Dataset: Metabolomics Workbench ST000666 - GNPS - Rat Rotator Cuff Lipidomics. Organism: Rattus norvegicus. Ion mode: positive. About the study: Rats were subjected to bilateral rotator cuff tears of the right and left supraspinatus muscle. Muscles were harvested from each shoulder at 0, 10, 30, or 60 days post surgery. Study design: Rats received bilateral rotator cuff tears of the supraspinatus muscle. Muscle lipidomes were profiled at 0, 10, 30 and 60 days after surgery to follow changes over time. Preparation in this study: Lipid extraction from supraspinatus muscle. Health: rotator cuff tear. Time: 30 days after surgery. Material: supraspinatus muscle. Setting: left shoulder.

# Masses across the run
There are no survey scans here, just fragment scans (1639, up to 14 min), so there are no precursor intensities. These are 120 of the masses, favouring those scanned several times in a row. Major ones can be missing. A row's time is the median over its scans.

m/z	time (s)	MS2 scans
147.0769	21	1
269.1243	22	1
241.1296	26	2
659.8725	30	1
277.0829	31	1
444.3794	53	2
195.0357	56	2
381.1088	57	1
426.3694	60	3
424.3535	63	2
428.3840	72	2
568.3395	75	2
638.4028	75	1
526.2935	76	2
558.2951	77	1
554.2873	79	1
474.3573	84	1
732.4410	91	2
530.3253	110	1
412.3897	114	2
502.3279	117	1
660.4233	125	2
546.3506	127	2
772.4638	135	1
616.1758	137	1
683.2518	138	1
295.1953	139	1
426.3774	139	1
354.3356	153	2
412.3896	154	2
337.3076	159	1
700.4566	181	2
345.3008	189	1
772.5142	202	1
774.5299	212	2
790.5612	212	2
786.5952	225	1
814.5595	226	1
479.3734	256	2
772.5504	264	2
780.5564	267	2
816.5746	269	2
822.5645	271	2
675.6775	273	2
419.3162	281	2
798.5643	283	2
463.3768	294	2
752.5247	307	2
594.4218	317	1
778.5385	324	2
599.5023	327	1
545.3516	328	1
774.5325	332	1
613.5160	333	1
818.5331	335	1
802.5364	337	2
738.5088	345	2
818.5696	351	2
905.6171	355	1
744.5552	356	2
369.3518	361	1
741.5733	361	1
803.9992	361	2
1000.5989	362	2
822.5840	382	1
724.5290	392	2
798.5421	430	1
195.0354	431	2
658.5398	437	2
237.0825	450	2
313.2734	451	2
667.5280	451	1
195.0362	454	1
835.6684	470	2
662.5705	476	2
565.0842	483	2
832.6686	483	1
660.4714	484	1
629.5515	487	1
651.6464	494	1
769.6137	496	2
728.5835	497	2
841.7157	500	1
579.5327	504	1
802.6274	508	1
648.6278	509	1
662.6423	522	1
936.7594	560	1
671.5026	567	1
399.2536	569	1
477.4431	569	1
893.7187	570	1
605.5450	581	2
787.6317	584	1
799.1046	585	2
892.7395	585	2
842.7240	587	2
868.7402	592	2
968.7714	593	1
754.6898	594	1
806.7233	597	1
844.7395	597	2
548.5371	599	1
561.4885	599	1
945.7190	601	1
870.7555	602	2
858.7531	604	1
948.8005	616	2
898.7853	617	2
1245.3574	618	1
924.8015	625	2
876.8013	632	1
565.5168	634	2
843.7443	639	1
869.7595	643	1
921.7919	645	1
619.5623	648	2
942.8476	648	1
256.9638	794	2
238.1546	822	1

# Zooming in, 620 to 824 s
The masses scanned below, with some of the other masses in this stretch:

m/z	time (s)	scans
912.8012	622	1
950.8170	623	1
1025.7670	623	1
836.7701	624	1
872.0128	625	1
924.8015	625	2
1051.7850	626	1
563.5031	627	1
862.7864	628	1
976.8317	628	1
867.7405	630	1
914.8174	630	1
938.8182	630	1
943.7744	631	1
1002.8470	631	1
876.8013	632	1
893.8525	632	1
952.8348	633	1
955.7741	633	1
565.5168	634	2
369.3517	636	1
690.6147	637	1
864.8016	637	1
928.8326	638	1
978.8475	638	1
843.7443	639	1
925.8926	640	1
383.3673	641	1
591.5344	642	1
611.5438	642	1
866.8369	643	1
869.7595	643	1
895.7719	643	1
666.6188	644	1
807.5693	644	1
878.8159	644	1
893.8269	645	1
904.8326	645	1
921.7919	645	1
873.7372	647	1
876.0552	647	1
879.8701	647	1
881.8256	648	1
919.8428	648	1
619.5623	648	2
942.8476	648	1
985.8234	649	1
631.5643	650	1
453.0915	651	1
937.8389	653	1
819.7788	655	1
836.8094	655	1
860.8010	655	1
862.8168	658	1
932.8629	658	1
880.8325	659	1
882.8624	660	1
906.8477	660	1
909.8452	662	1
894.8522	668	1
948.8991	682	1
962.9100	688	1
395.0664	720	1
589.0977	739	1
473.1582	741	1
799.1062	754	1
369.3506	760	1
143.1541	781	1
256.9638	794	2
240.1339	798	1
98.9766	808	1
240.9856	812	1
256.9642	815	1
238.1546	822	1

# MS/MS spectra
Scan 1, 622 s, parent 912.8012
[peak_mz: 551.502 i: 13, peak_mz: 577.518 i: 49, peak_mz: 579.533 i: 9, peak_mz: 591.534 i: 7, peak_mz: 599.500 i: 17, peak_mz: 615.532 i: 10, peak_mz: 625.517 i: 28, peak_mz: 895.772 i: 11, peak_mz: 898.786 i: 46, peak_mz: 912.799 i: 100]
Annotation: The ion is C58H106NO6+. (p = 0.99).
Assigned peaks: 551.502 C35H67O4+; 577.518 C37H69O4+; 579.533 C37H71O4+; 591.534 C38H71O4+; 599.500 C39H67O4+; 615.532 C40H71O4+; 625.517 C41H69O4+; 895.772 C58H103O6+ loss of NH3; 898.786 C57H104NO6+ loss of CH2; 912.799 C58H106NO6+ precursor

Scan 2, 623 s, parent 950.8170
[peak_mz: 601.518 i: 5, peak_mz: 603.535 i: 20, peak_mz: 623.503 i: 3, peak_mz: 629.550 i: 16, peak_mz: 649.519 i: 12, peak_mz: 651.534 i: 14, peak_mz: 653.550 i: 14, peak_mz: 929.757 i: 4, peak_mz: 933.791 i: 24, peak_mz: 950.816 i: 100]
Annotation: [M+NH4]+ of TG 58:7, C61H104O6 (rule-based lipid annotation).
Assigned peaks: 601.518 C39H69O4+; 603.535 C39H71O4+; 623.503 C41H67O4+; 629.550 C41H73O4+; 649.519 C43H69O4+; 651.534 C43H71O4+; 653.550 C43H73O4+; 933.791 C61H105O6+ loss of NH3; 950.816 C61H108NO6+ precursor

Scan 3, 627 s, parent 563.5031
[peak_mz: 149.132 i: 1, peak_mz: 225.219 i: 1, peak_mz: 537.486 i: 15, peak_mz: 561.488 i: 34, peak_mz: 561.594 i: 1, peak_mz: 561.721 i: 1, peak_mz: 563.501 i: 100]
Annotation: Tentative formulas, best first: C36H67O4+ 0.81.

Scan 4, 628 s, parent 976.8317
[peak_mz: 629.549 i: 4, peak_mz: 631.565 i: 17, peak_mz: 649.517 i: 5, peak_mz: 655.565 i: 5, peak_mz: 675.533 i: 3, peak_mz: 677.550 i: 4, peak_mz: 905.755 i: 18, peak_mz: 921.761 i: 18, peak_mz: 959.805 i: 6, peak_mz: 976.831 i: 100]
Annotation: Lipid: TG 60:8 (C63H106O6, [M+NH4]+). Sum composition; the individual chains are not resolved.
Assigned peaks: 629.549 C41H73O4+; 631.565 C41H75O4+; 649.517 C43H69O4+; 655.565 C43H75O4+; 675.533 C45H71O4+; 677.550 C45H73O4+; 905.755 C59H101O6+ loss of C4H9N; 959.805 C63H107O6+ loss of NH3; 976.831 C63H110NO6+ precursor

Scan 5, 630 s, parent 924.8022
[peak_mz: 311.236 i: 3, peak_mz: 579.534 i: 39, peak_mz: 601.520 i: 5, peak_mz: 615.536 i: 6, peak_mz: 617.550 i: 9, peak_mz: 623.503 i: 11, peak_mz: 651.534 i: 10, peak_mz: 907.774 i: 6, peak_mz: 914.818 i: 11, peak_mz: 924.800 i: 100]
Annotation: [M+NH4]+ of TG 56:6, C59H102O6 (rule-based lipid annotation). Sum composition; the individual chains are not resolved.
Assigned peaks: 311.236 C22H31O+; 579.534 C37H71O4+; 601.520 C39H69O4+; 615.536 C40H71O4+; 617.550 C40H73O4+; 623.503 C41H67O4+; 651.534 C43H71O4+; 907.774 C59H103O6+ loss of NH3; 924.800 C59H106NO6+ precursor

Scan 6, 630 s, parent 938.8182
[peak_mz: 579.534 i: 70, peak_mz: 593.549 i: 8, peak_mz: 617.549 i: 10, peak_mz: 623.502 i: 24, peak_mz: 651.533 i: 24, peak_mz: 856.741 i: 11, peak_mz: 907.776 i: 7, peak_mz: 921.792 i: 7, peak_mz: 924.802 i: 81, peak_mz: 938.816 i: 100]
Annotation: The ion is C60H108NO6+. (p = 0.98).
Assigned peaks: 579.534 C37H71O4+; 593.549 C38H73O4+; 617.549 C40H73O4+; 623.502 C41H67O4+; 651.533 C43H71O4+; 856.741 C54H98NO6+ loss of C6H10; 907.776 C59H103O6+ loss of CH5N; 921.792 C60H105O6+ loss of NH3; 924.802 C59H106NO6+ loss of CH2; 938.816 C60H108NO6+ precursor

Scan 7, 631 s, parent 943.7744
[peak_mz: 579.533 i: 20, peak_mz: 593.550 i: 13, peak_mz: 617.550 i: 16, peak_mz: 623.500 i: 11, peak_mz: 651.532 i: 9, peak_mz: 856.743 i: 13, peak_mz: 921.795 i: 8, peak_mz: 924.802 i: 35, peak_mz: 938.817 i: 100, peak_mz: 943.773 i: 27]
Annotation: Best ion formula, uncertain: C60H104NaO6+. A better scan would help confirm this. Much of the strong signal is not assigned to this ion.

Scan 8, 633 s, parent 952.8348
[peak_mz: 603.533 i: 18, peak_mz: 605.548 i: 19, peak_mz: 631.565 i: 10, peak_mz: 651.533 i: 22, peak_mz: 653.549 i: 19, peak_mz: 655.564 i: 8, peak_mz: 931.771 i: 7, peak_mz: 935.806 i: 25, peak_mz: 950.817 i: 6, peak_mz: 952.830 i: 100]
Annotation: The ion is C61H110NO6+. (p = 1.00).
Assigned peaks: 603.533 C39H71O4+; 605.548 C39H73O4+; 631.565 C41H75O4+; 651.533 C43H71O4+; 653.549 C43H73O4+; 655.564 C43H75O4+; 935.806 C61H107O6+ loss of NH3; 952.830 C61H110NO6+ precursor

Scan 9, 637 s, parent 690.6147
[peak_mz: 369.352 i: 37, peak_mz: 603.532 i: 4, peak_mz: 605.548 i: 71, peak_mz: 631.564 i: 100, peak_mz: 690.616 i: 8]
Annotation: Best ion formula, uncertain: C47H80NO2+. A better scan would help confirm this.

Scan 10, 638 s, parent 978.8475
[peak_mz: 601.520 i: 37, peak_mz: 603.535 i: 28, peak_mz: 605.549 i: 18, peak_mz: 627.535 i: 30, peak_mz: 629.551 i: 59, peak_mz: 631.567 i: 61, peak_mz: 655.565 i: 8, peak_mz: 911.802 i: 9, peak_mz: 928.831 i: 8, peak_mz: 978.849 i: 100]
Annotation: [M+NH4]+ of TG 60:7, C63H108O6 (rule-based lipid annotation). Only the total of carbons and double bonds is known.
Assigned peaks: 601.520 C39H69O4+; 603.535 C39H71O4+; 605.549 C39H73O4+; 627.535 C41H71O4+; 629.551 C41H73O4+; 631.567 C41H75O4+; 655.565 C43H75O4+; 911.802 C59H107O6+ loss of C4H5N; 928.831 C59H110NO6+ loss of C4H2; 978.849 C63H112NO6+ precursor

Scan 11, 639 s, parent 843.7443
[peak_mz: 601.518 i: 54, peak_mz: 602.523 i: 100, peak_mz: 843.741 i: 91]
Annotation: Best ion formula, uncertain: C52H100NaO6+.
Assigned peaks: 601.518 C37H70NaO4+; 843.741 C52H100NaO6+ precursor

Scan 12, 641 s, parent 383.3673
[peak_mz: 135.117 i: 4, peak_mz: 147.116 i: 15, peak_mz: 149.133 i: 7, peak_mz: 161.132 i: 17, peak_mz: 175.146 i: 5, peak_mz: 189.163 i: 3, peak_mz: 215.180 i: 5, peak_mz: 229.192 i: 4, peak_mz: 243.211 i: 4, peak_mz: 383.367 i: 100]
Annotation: The ion is C28H47+. (p = 1.00). Likely class: Steroids and steroid derivatives.
Assigned peaks: 135.117 C10H15+; 147.116 C11H15+; 149.133 C11H17+; 161.132 C12H17+; 189.163 C14H21+; 215.180 C16H23+; 243.211 C18H27+; 383.367 C28H47+ precursor

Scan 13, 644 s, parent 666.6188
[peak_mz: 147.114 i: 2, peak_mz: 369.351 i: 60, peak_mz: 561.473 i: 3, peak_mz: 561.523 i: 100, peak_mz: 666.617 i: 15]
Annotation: [M+NH4]+ of CE 18:2, C45H76O2 (rule-based lipid annotation). Double-bond position and branching are not determined.
Assigned peaks: 369.351 C27H45+; 666.617 C45H80NO2+ precursor

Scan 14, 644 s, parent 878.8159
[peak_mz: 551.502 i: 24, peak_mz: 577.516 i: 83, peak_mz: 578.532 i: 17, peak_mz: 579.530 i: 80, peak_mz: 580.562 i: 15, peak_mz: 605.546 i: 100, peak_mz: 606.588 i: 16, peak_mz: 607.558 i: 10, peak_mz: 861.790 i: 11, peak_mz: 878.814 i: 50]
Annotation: Lipid: TG 52:1 (C55H104O6, [M+NH4]+). Only the total of carbons and double bonds is known.
Assigned peaks: 551.502 C35H67O4+; 861.790 C55H105O6+ loss of NH3; 878.814 C55H108NO6+ precursor

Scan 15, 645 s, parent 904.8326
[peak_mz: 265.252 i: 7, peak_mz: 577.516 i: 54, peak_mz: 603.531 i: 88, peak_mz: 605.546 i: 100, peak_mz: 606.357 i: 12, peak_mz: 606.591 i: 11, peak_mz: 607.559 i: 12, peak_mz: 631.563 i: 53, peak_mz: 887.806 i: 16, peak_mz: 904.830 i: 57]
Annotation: Level 3: TG 54:2 | C57H106O6 | [M+NH4]+. Sum composition; the individual chains are not resolved.
Assigned peaks: 265.252 C18H33O+; 631.563 C41H75O4+; 887.806 C57H107O6+ loss of NH3; 904.830 C57H110NO6+ precursor

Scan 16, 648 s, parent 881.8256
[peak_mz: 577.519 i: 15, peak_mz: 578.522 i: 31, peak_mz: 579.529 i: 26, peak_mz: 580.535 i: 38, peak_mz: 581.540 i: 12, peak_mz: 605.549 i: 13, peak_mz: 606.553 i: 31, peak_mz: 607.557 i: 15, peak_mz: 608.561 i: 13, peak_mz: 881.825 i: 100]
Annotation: Best ion formula, uncertain: C54H109N2O6+. Another ion of the same compound would help confirm this.

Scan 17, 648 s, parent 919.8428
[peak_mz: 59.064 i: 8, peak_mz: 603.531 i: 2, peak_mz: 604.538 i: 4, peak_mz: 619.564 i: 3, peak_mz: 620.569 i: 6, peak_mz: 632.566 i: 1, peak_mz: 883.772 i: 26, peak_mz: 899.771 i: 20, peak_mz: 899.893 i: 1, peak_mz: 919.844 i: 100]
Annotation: Best ion formula, uncertain: C57H111N2O6+. Another ion of the same compound would help confirm this.

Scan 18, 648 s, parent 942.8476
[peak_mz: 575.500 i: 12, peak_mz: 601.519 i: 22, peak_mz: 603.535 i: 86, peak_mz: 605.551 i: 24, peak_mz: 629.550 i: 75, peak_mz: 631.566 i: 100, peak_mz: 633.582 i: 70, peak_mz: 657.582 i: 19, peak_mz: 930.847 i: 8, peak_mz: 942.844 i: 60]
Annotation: [M+NH4]+ of TG 57:4, C60H108O6 (rule-based lipid annotation).
Assigned peaks: 575.500 C37H67O4+; 601.519 C39H69O4+; 603.535 C39H71O4+; 605.551 C39H73O4+; 629.550 C41H73O4+; 631.566 C41H75O4+; 633.582 C41H77O4+; 657.582 C43H77O4+; 942.844 C60H112NO6+ precursor

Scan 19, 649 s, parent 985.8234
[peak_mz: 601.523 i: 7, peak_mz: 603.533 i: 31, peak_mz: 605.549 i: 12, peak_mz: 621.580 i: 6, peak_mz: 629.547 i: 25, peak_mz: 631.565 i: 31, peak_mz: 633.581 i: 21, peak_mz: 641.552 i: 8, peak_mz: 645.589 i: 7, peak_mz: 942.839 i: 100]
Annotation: The ion is C63H110NaO6+. Another ion of the same compound would help confirm this. (p = 0.95).
Assigned peaks: 641.552 C42H73O4+

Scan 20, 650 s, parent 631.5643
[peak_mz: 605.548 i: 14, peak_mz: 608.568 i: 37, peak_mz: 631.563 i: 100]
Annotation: Likely inorganic or metal-containing ion. (p = 0.65)

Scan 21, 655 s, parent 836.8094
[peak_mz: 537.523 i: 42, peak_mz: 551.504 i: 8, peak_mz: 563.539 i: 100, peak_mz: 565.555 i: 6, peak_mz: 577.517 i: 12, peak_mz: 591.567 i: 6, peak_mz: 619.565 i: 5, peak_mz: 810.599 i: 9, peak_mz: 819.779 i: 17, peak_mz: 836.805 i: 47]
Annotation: The ion is C53H106NO5+. (p = 0.99). Likely class: Glycerolipids.
Assigned peaks: 537.523 C35H69O3+; 551.504 C35H67O4+; 563.539 C37H71O3+; 565.555 C37H73O3+; 819.779 C53H103O5+ loss of NH3; 836.805 C53H106NO5+ precursor

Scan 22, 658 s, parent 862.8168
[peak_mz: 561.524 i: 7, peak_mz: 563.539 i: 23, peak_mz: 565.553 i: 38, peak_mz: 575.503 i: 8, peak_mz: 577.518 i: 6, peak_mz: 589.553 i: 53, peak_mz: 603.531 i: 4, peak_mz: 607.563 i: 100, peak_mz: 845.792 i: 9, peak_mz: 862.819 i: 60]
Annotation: Best ion formula, uncertain: C55H108NO5+.
Assigned peaks: 561.524 C37H69O3+; 563.539 C37H71O3+; 565.553 C37H73O3+; 577.518 C37H69O4+; 589.553 C39H73O3+; 607.563 C39H75O4+; 845.792 C55H105O5+ loss of NH3; 862.819 C55H108NO5+ precursor

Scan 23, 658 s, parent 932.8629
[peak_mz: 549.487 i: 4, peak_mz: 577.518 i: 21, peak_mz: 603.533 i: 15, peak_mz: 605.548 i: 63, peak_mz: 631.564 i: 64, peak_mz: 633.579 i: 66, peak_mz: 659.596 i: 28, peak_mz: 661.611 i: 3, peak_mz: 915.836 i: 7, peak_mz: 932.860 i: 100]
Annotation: Level 3: TG 56:2 | C59H110O6 | [M+NH4]+. Sum composition; the individual chains are not resolved.
Assigned peaks: 549.487 C35H65O4+; 577.518 C37H69O4+; 603.533 C39H71O4+; 605.548 C39H73O4+; 631.564 C41H75O4+; 633.579 C41H77O4+; 659.596 C43H79O4+; 661.611 C43H81O4+; 915.836 C59H111O6+ loss of NH3; 932.860 C59H114NO6+ precursor

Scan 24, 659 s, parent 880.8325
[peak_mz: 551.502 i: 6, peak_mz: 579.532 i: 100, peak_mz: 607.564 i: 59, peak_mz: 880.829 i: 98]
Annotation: Level 3: TG 52:0 | C55H106O6 | [M+NH4]+. Sum composition; the individual chains are not resolved.
Assigned peaks: 551.502 C35H67O4+; 579.532 C37H71O4+; 607.564 C39H75O4+; 880.829 C55H110NO6+ precursor

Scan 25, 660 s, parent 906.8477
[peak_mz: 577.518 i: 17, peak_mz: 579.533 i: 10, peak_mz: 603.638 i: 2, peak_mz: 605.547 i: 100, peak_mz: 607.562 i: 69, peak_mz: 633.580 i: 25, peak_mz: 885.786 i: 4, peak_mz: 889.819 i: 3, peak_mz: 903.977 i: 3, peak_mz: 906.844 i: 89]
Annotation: [M+NH4]+ of TG 54:1, C57H108O6 (rule-based lipid annotation). Sum composition; the individual chains are not resolved.
Assigned peaks: 577.518 C37H69O4+; 579.533 C37H71O4+; 605.547 C39H73O4+; 633.580 C41H77O4+; 906.844 C57H112NO6+ precursor

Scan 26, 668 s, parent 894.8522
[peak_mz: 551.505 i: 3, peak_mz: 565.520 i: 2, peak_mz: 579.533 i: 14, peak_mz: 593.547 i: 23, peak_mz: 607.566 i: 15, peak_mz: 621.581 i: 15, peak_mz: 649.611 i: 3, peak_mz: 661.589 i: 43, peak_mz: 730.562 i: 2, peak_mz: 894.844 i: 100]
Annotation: Level 3: TG 53:0 | C56H108O6 | [M+NH4]+. Sum composition; the individual chains are not resolved.
Assigned peaks: 551.505 C35H67O4+; 565.520 C36H69O4+; 579.533 C37H71O4+; 593.547 C38H73O4+; 607.566 C39H75O4+; 621.581 C40H77O4+; 649.611 C42H81O4+; 894.844 C56H112NO6+ precursor

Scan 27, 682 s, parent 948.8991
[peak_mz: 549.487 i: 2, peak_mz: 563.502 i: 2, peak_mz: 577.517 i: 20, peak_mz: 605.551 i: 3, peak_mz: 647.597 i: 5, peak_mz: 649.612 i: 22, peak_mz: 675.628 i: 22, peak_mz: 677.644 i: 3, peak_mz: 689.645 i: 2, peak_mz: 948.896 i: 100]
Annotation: triacylglycerol; TG 57:1; C60H114O6; [M+NH4]+.
Assigned peaks: 549.487 C35H65O4+; 563.502 C36H67O4+; 577.517 C37H69O4+; 605.551 C39H73O4+; 647.597 C42H79O4+; 649.612 C42H81O4+; 675.628 C44H83O4+; 677.644 C44H85O4+; 689.645 C45H85O4+; 948.896 C60H118NO6+ precursor

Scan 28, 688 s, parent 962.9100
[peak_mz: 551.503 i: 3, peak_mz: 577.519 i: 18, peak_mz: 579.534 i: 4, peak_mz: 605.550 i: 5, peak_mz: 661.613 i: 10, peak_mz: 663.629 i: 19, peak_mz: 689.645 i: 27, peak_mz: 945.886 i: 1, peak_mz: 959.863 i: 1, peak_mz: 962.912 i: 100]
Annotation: Lipid: TG 58:1 (C61H116O6, [M+NH4]+).
Assigned peaks: 551.503 C35H67O4+; 577.519 C37H69O4+; 579.534 C37H71O4+; 605.550 C39H73O4+; 661.613 C43H81O4+; 663.629 C43H83O4+; 689.645 C45H85O4+; 962.912 C61H120NO6+ precursor

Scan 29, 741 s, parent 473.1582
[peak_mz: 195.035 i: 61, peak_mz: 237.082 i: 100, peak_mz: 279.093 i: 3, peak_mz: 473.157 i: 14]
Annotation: Possibly a dimer of the ion at 237.082. Tentative formulas, best first: C21H30O10P+ 0.45.

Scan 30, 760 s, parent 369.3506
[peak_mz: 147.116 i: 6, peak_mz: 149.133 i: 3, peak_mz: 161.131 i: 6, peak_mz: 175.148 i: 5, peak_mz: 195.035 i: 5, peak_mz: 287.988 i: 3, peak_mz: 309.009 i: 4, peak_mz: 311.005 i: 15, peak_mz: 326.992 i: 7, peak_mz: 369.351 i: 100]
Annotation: By mass alone: 149.133 C11H17+.

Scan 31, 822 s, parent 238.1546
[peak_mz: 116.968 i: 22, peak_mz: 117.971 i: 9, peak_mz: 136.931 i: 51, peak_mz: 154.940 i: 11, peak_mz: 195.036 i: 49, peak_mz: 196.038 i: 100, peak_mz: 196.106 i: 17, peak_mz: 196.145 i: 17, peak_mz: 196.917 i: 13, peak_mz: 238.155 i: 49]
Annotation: Precursor loses C2H2O to 196.145, C3H6 to 196.106.

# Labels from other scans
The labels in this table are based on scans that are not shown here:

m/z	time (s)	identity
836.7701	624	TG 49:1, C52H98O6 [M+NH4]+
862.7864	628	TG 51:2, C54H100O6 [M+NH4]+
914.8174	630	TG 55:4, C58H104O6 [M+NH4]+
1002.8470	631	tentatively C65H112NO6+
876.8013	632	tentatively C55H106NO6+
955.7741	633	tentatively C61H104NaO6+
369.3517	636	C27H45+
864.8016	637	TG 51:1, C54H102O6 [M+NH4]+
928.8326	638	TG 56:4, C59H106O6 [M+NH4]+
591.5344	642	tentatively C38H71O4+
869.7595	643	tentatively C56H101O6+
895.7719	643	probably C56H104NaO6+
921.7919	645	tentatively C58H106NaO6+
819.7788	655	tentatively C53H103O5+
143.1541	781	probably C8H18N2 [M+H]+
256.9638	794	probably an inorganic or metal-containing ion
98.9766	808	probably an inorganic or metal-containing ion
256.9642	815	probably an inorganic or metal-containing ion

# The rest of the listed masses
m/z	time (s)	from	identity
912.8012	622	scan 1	C58H106NO6+
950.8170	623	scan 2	TG 58:7, C61H104O6 [M+NH4]+
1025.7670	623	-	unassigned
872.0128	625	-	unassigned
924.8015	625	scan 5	TG 56:6, C59H102O6 [M+NH4]+
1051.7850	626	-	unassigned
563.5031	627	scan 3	unassigned
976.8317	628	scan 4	TG 60:8, C63H106O6 [M+NH4]+
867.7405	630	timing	probably [M+Na]+ of the molecule that gives 862.7864 (TG 51:2)
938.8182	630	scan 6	C60H108NO6+
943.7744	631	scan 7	tentatively C60H104NaO6+ (the spectrum may be mixed)
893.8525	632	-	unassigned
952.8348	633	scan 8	C61H110NO6+
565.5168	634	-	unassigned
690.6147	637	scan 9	tentatively C47H80NO2+
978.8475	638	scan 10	TG 60:7, C63H108O6 [M+NH4]+
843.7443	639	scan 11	tentatively C52H100NaO6+
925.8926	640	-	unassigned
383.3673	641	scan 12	C28H47+
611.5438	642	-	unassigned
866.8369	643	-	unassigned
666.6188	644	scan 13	CE 18:2, C45H76O2 [M+NH4]+
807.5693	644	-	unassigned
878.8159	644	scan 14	TG 52:1, C55H104O6 [M+NH4]+
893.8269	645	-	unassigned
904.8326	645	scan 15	TG 54:2, C57H106O6 [M+NH4]+
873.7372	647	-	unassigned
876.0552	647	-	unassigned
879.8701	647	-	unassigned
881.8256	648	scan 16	tentatively C54H109N2O6+
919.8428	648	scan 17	tentatively C57H111N2O6+
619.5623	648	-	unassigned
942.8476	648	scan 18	TG 57:4, C60H108O6 [M+NH4]+
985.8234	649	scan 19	probably C63H110NaO6+
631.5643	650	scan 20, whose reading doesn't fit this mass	unassigned
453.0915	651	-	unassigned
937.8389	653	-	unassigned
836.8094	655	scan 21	C53H106NO5+
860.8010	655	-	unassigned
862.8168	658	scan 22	tentatively C55H108NO5+
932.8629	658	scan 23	TG 56:2, C59H110O6 [M+NH4]+
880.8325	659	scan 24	TG 52:0, C55H106O6 [M+NH4]+
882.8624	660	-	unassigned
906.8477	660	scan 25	TG 54:1, C57H108O6 [M+NH4]+
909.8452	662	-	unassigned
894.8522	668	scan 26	TG 53:0, C56H108O6 [M+NH4]+
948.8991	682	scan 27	TG 57:1, C60H114O6 [M+NH4]+
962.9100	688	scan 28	TG 58:1, C61H116O6 [M+NH4]+
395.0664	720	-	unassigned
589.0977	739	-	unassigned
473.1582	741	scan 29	unassigned
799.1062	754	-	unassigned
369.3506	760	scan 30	unassigned
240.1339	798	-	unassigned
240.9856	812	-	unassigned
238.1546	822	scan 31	unassigned

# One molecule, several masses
- At 628 s, 2 masses probably come from one molecule, TG 51:2 (C54H100O6): 862.7864 [M+NH4]+ and 867.7405 [M+Na]+.